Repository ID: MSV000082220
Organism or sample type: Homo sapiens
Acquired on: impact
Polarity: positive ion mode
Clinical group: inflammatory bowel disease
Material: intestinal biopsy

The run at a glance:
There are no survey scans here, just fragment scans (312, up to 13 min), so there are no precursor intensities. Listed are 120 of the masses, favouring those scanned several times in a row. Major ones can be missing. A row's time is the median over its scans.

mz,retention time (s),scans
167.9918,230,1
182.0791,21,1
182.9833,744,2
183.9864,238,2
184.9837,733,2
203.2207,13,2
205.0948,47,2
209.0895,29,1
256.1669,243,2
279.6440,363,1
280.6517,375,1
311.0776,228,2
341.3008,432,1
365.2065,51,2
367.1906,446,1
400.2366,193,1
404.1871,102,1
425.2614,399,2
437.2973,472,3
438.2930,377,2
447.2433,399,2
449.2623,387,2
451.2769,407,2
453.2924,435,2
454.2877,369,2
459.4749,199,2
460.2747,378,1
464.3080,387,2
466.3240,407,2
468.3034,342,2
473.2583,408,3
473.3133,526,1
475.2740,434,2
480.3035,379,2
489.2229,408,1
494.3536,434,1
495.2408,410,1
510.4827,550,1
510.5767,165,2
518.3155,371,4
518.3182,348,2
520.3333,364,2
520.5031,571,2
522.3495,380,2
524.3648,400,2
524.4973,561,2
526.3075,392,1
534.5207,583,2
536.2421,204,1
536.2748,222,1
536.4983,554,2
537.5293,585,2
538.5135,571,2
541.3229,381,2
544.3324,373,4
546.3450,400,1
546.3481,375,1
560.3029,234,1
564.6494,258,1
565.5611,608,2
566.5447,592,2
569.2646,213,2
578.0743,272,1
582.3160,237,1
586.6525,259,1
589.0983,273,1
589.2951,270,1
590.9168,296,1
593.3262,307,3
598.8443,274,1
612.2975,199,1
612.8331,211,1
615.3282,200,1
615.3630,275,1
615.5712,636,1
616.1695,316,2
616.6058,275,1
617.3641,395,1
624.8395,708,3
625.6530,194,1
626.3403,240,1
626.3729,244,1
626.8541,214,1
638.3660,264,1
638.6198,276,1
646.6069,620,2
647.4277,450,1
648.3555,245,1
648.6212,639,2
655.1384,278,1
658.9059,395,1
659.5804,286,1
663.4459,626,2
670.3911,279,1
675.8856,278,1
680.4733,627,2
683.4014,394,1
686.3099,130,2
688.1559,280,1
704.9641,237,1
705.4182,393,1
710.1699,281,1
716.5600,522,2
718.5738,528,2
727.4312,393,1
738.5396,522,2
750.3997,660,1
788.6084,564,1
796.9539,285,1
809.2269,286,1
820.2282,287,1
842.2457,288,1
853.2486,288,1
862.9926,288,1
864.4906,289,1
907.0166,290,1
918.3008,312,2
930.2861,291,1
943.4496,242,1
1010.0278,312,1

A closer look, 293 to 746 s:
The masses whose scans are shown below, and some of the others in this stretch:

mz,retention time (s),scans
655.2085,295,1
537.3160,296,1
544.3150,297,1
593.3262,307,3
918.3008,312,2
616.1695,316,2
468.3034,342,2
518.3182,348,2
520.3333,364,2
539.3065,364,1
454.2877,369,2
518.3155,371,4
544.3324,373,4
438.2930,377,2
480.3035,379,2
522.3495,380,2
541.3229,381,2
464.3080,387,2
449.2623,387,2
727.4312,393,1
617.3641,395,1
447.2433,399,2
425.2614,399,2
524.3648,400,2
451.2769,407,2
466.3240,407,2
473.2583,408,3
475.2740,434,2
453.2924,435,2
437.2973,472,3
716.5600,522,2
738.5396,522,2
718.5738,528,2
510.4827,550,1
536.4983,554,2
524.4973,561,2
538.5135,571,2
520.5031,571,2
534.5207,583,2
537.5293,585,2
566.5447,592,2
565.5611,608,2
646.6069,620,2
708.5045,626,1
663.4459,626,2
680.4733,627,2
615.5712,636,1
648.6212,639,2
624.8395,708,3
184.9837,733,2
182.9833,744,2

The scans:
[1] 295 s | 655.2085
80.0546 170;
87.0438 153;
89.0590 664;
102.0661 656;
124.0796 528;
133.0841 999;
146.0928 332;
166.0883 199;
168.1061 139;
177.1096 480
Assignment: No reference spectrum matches. No confident formula. By mass alone: 89.0590 C4H9O2+, 87.0438 C4H7O2+. Possible markers: 89.0590 (polyethylene glycol unit).

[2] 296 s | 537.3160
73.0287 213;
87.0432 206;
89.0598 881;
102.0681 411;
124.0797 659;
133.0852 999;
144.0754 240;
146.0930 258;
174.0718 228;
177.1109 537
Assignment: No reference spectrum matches. No confident formula. By mass alone: 89.0598 C4H9O2+, 87.0432 C4H7O2+, 73.0287 C3H5O2+. Possible markers: 89.0598 (polyethylene glycol unit).

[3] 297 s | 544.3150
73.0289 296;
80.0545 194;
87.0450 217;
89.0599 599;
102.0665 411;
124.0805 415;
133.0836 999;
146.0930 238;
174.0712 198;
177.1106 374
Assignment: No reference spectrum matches. No confident formula. By mass alone: 89.0599 C4H9O2+, 87.0450 C4H7O2+, 73.0289 C3H5O2+. Possible markers: 89.0599 (polyethylene glycol unit).

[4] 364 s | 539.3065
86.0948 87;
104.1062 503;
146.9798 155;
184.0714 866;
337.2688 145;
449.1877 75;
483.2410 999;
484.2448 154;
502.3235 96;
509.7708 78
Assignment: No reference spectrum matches. No confident formula. Mass differences fit C4H8 to 483.2410. By mass alone: 104.1062 C5H14NO+, 86.0948 C5H12N+. Possible markers: 104.1062 (choline).

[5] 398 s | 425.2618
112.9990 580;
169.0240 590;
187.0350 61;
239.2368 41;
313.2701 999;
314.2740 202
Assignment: Tentatively CCCCCCCCCCCCCCCC(=O)OCC(O)COP(=O)(O)OC or a related isomer (C20H41O7P, [M+H]+). Confidence 0.62. Likely class: Glycerophospholipids.
Peak formulas, by exact mass: 112.9990 CH6O4P+; 169.0240 C4H10O5P+; 187.0350 C4H12O6P+; 239.2368 C16H31O+ (loss of C4H11O6P); 313.2701 C19H37O3+ (loss of CH5O4P)

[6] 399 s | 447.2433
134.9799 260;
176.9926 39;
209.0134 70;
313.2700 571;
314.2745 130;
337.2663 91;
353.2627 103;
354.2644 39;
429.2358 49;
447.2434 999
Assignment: Comes out with scan 5, and together they fit one molecule, C20H41O7P, as [M+H]+ there and [M+Na]+ here. Tentatively CCCCCCCCCCCCCCCC(=O)OCC(O)COP(=O)(O)OC or a related isomer (C20H41O7P, [M+Na]+). Confidence 0.62. Likely class: Glycerophospholipids.
Peak formulas, by exact mass: 134.9799 CH5NaO4P+; 313.2700 C19H37O3+ (loss of CH4NaO4P); 353.2627 C19H38NaO4+ (loss of CH3O3P); 429.2358 C20H39NaO6P+ (loss of H2O); 447.2434 precursor

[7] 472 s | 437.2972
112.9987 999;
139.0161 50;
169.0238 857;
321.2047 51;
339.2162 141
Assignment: Ion formula probably C22H46O6P+. Confidence 0.69.
Ranked candidates for C22H45O6P [M+H]+: CCCCCCCCCCCCCCCCC=COCC(O)COP(=O)(O)OC (in silico) 0.09; CCCCCCCCCCCCCCCCCC1OCC(COP(=O)(O)OC)O1 (in silico) 0.05; not listed 0.86
Peak formulas, by exact mass: 112.9987 CH6O4P+; 169.0238 C4H10O5P+

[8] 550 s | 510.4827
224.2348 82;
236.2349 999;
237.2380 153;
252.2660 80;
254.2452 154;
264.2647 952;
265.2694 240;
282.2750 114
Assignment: Ion formula probably C32H64NO3+. A better scan would help confirm this. Much of the strong signal is not assigned to this ion.

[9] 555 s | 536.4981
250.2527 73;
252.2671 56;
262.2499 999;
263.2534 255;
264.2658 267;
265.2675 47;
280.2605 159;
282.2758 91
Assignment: A weak lead: Cer 34:2;O2, C34H65NO3, [M+H]+. Confidence 0.54.
Peak formulas, by exact mass: 250.2527 C17H32N+; 252.2671 C17H34N+; 262.2499 C18H32N+; 264.2658 C18H34N+; 280.2605 C18H34NO+; 282.2758 C18H36NO+

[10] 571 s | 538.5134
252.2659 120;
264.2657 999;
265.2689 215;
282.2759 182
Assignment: A weak lead: Cer 34:1;O2, C34H67NO3, [M+H]+. A better scan would help confirm this. Confidence 0.50.
Peak formulas, by exact mass: 252.2659 C17H34N+; 264.2657 C18H34N+; 282.2759 C18H36NO+

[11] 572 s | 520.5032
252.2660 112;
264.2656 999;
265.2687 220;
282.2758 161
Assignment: Elutes with scan 10, and the two masses fit one molecule, C34H67NO3, as [M+H]+ there and [M+H-H2O]+ here. Likely the lipid Cer 34:1;O2 (C34H67NO3, [M+H-H2O]+). Confidence 0.76.
Peak formulas, by exact mass: 252.2660 C17H34N+; 264.2656 C18H34N+; 282.2758 C18H36NO+

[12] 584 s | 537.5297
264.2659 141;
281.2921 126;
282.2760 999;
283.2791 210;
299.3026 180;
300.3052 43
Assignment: Ion formula probably C34H69N2O2+. Confidence 0.63.
Ranked candidates for C34H68N2O2 [M+H]+: N-[2-(hexadecanoylamino)ethyl]hexadecanamide, CCCCCCCCCCCCCCCC(=O)NCCNC(=O)CCCCCCCCCCCCCCC 0.33; N-(2-aminoethyl)-N-hexadecanoylhexadecanamide, CCCCCCCCCCCCCCCC(=O)N(CCN)C(=O)CCCCCCCCCCCCCCC 0.04; not listed 0.63
Peak formulas, by exact mass: 264.2659 C18H34N+; 281.2921 C18H37N2+; 282.2760 C18H36NO+; 299.3026 C18H39N2O+

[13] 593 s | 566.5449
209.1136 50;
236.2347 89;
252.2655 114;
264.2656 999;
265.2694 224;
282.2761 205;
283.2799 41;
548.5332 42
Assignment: A weak lead: Cer 36:1;O2, C36H71NO3, [M+H]+. Confidence 0.66.
Peak formulas, by exact mass: 236.2347 C16H30N+; 252.2655 C17H34N+; 264.2656 C18H34N+; 282.2761 C18H36NO+; 548.5332 C36H70NO2+ (loss of H2O)

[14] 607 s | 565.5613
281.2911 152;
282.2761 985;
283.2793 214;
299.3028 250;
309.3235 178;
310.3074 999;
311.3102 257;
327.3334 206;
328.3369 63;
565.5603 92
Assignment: Likely N-[2-(hexadecanoylamino)ethyl]octadecanamide, CCCCCCCCCCCCCCCCCC(=O)NCCNC(=O)CCCCCCCCCCCCCCC or a close isomer (C36H72N2O2, [M+H]+). Confidence 0.73. Likely class: Fatty Acyls.
Peak formulas, by exact mass: 282.2761 C18H36NO+; 299.3028 C18H39N2O+; 309.3235 C20H41N2+; 310.3074 C20H40NO+; 327.3334 C20H43N2O+; 565.5603 precursor

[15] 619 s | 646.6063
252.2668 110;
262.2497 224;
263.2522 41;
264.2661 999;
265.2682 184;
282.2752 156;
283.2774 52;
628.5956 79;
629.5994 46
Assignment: A weak lead: Cer 42:3;O2, C42H79NO3, [M+H]+. Confidence 0.50.
Peak formulas, by exact mass: 252.2668 C17H34N+; 262.2497 C18H32N+; 264.2661 C18H34N+; 282.2752 C18H36NO+; 628.5956 C42H78NO2+ (loss of H2O)

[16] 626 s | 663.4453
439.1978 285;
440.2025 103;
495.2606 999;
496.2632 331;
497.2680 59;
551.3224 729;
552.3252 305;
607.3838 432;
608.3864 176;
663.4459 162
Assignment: Likely Tris(2,4-di-tert-butylphenyl)phosphate, CC(C)(C)c1ccc(OP(=O)(Oc2ccc(C(C)(C)C)cc2C(C)(C)C)Oc2ccc(C(C)(C)C)cc2C(C)(C)C)c(C(C)(C)C)c1 (C42H63O4P, [M+H]+). Confidence 0.84.
Ranked candidates for C42H63O4P [M+H]+: Tris(2,4-di-tert-butylphenyl)phosphate, CC(C)(C)c1ccc(OP(=O)(Oc2ccc(C(C)(C)C)cc2C(C)(C)C)Oc2ccc(C(C)(C)C)cc2C(C)(C)C)c(C(C)(C)C)c1 0.84; not listed 0.16
Peak formulas, by exact mass: 439.1978 C26H32O4P+; 495.2606 C30H40O4P+ (loss of C12H24); 551.3224 C34H48O4P+ (loss of C8H16); 607.3838 C38H56O4P+ (loss of C4H8); 663.4459 precursor

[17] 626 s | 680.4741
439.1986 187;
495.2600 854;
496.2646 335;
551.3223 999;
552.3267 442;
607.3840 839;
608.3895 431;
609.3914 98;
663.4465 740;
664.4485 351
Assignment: Appears at about the same time as scan 16, and the two masses fit one molecule, C42H63O4P, as [M+H]+ there and [M+NH4]+ here. That would make the ion C42H67NO4P+.
Peak formulas, by exact mass: 439.1986 C26H32O4P+; 495.2600 C30H40O4P+ (loss of C12H27N); 551.3223 C34H48O4P+ (loss of C8H19N); 607.3840 C38H56O4P+ (loss of C4H11N); 608.3895 C37H55NO4P+ (loss of C5H12); 663.4465 C42H64O4P+ (loss of NH3)

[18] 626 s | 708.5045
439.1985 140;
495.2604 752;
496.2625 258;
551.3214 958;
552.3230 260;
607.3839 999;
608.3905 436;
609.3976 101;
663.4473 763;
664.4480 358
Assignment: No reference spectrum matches. Formula candidates: C40H70NO9+ 0.16. Mass differences fit C2H7N to 663.4473.

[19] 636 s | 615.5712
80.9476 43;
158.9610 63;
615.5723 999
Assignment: The ion is C38H76N2NaO2+. Another ion of the same compound would help confirm this.

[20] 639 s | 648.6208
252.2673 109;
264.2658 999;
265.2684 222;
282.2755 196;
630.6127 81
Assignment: A weak lead: Cer 42:2;O2, C42H81NO3, [M+H]+. Confidence 0.61.
Peak formulas, by exact mass: 252.2673 C17H34N+; 264.2658 C18H34N+; 282.2755 C18H36NO+; 630.6127 C42H80NO2+ (loss of H2O)

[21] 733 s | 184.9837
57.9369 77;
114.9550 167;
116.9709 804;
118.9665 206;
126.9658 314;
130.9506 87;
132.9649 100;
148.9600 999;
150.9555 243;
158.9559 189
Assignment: Likely inorganic or metal-containing ion. Confidence 0.80.

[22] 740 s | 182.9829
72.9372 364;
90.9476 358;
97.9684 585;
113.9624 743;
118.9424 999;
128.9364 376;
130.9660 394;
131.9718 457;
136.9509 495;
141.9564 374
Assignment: Likely inorganic or metal-containing ion. Confidence 0.80.

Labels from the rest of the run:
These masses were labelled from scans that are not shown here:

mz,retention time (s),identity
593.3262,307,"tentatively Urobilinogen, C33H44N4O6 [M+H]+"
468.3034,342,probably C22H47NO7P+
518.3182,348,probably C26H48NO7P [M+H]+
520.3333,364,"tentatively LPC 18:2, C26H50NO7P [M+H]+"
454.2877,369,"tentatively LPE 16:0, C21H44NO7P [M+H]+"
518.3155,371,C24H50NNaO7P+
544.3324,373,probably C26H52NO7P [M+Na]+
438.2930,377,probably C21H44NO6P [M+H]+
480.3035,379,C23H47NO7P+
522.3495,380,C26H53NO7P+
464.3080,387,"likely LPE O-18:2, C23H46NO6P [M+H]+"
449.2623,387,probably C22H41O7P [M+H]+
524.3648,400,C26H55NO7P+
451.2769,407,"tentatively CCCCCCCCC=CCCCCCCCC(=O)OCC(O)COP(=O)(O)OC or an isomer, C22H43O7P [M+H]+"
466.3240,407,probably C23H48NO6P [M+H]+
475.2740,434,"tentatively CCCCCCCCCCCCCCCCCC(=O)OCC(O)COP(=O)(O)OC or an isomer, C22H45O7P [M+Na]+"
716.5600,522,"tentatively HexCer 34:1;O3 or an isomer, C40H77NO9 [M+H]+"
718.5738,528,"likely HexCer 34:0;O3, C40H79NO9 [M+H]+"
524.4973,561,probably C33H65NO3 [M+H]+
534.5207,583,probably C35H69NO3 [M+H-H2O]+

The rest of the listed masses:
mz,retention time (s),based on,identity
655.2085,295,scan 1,unlabelled
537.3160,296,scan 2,unlabelled
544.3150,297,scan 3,unlabelled
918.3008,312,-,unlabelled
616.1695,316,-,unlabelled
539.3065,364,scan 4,unlabelled
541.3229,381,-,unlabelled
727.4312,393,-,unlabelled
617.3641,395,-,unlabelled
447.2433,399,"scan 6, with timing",probably [M+Na]+ of the molecule that gives 425.2614 (tentatively CCCCCCCCCCCCCCCC(=O)OCC(O)COP(=O)(O)OC or an isomer)
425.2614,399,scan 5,"tentatively CCCCCCCCCCCCCCCC(=O)OCC(O)COP(=O)(O)OC or an isomer, C20H41O7P [M+H]+"
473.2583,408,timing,probably [M+Na]+ of the molecule that gives 451.2769 (tentatively CCCCCCCCC=CCCCCCCCC(=O)OCC(O)COP(=O)(O)OC or an isomer)
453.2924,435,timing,probably [M+H]+ of the molecule that gives 475.2740 (tentatively CCCCCCCCCCCCCCCCCC(=O)OCC(O)COP(=O)(O)OC or an isomer)
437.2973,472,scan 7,tentatively C22H46O6P+
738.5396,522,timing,probably [M+Na]+ of the molecule that gives 716.5600 (tentatively HexCer 34:1;O3 or an isomer)
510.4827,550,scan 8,tentatively C32H64NO3+ (the spectrum may be mixed)
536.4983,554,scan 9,"tentatively Cer 34:2;O2, C34H65NO3 [M+H]+"
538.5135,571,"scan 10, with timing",probably [M+H]+ of the molecule that gives 520.5031 (likely Cer 34:1;O2)
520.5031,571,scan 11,"likely Cer 34:1;O2, C34H67NO3 [M+H-H2O]+"
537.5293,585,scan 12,tentatively C34H69N2O2+
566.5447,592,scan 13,"tentatively Cer 36:1;O2, C36H71NO3 [M+H]+"
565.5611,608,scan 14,"likely N-[2-(hexadecanoylamino)ethyl]octadecanamide or an isomer, C36H72N2O2 [M+H]+, usually a lab contaminant"
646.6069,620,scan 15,"tentatively Cer 42:3;O2, C42H79NO3 [M+H]+"
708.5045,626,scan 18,unlabelled
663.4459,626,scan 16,"likely Tris(2,4-di-tert-butylphenyl)phosphate, C42H63O4P [M+H]+, usually a lab contaminant"
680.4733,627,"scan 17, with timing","probably [M+NH4]+ of the molecule that gives 663.4459 (likely Tris(2,4-di-tert-butylphenyl)phosphate), usually a lab contaminant"
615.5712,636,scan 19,probably C38H76N2NaO2+
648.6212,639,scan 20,"tentatively Cer 42:2;O2, C42H81NO3 [M+H]+"
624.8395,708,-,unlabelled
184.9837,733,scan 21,probably an inorganic or metal-containing ion
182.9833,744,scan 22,probably an inorganic or metal-containing ion

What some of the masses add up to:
- At 399 s, 2 masses probably come from one molecule, tentatively CCCCCCCCCCCCCCCC(=O)OCC(O)COP(=O)(O)OC or an isomer (C20H41O7P): 425.2614 [M+H]+ and 447.2433 [M+Na]+.
- At 407 s, 2 masses probably come from one molecule, tentatively CCCCCCCCC=CCCCCCCCC(=O)OCC(O)COP(=O)(O)OC or an isomer (C22H43O7P): 451.2769 [M+H]+ and 473.2583 [M+Na]+.
- At 434 s, 2 masses probably come from one molecule, tentatively CCCCCCCCCCCCCCCCCC(=O)OCC(O)COP(=O)(O)OC or an isomer (C22H45O7P): 475.2740 [M+Na]+ and 453.2924 [M+H]+.
- At 522 s, 2 masses probably come from one molecule, tentatively HexCer 34:1;O3 or an isomer (C40H77NO9): 716.5600 [M+H]+ and 738.5396 [M+Na]+.
- At 571 s, 2 masses probably come from one molecule, likely Cer 34:1;O2 (C34H67NO3): 520.5031 [M+H-H2O]+ and 538.5135 [M+H]+.
- At 626 s, 2 masses probably come from one molecule, likely Tris(2,4-di-tert-butylphenyl)phosphate (C42H63O4P), usually a lab contaminant: 663.4459 [M+H]+ and 680.4733 [M+NH4]+.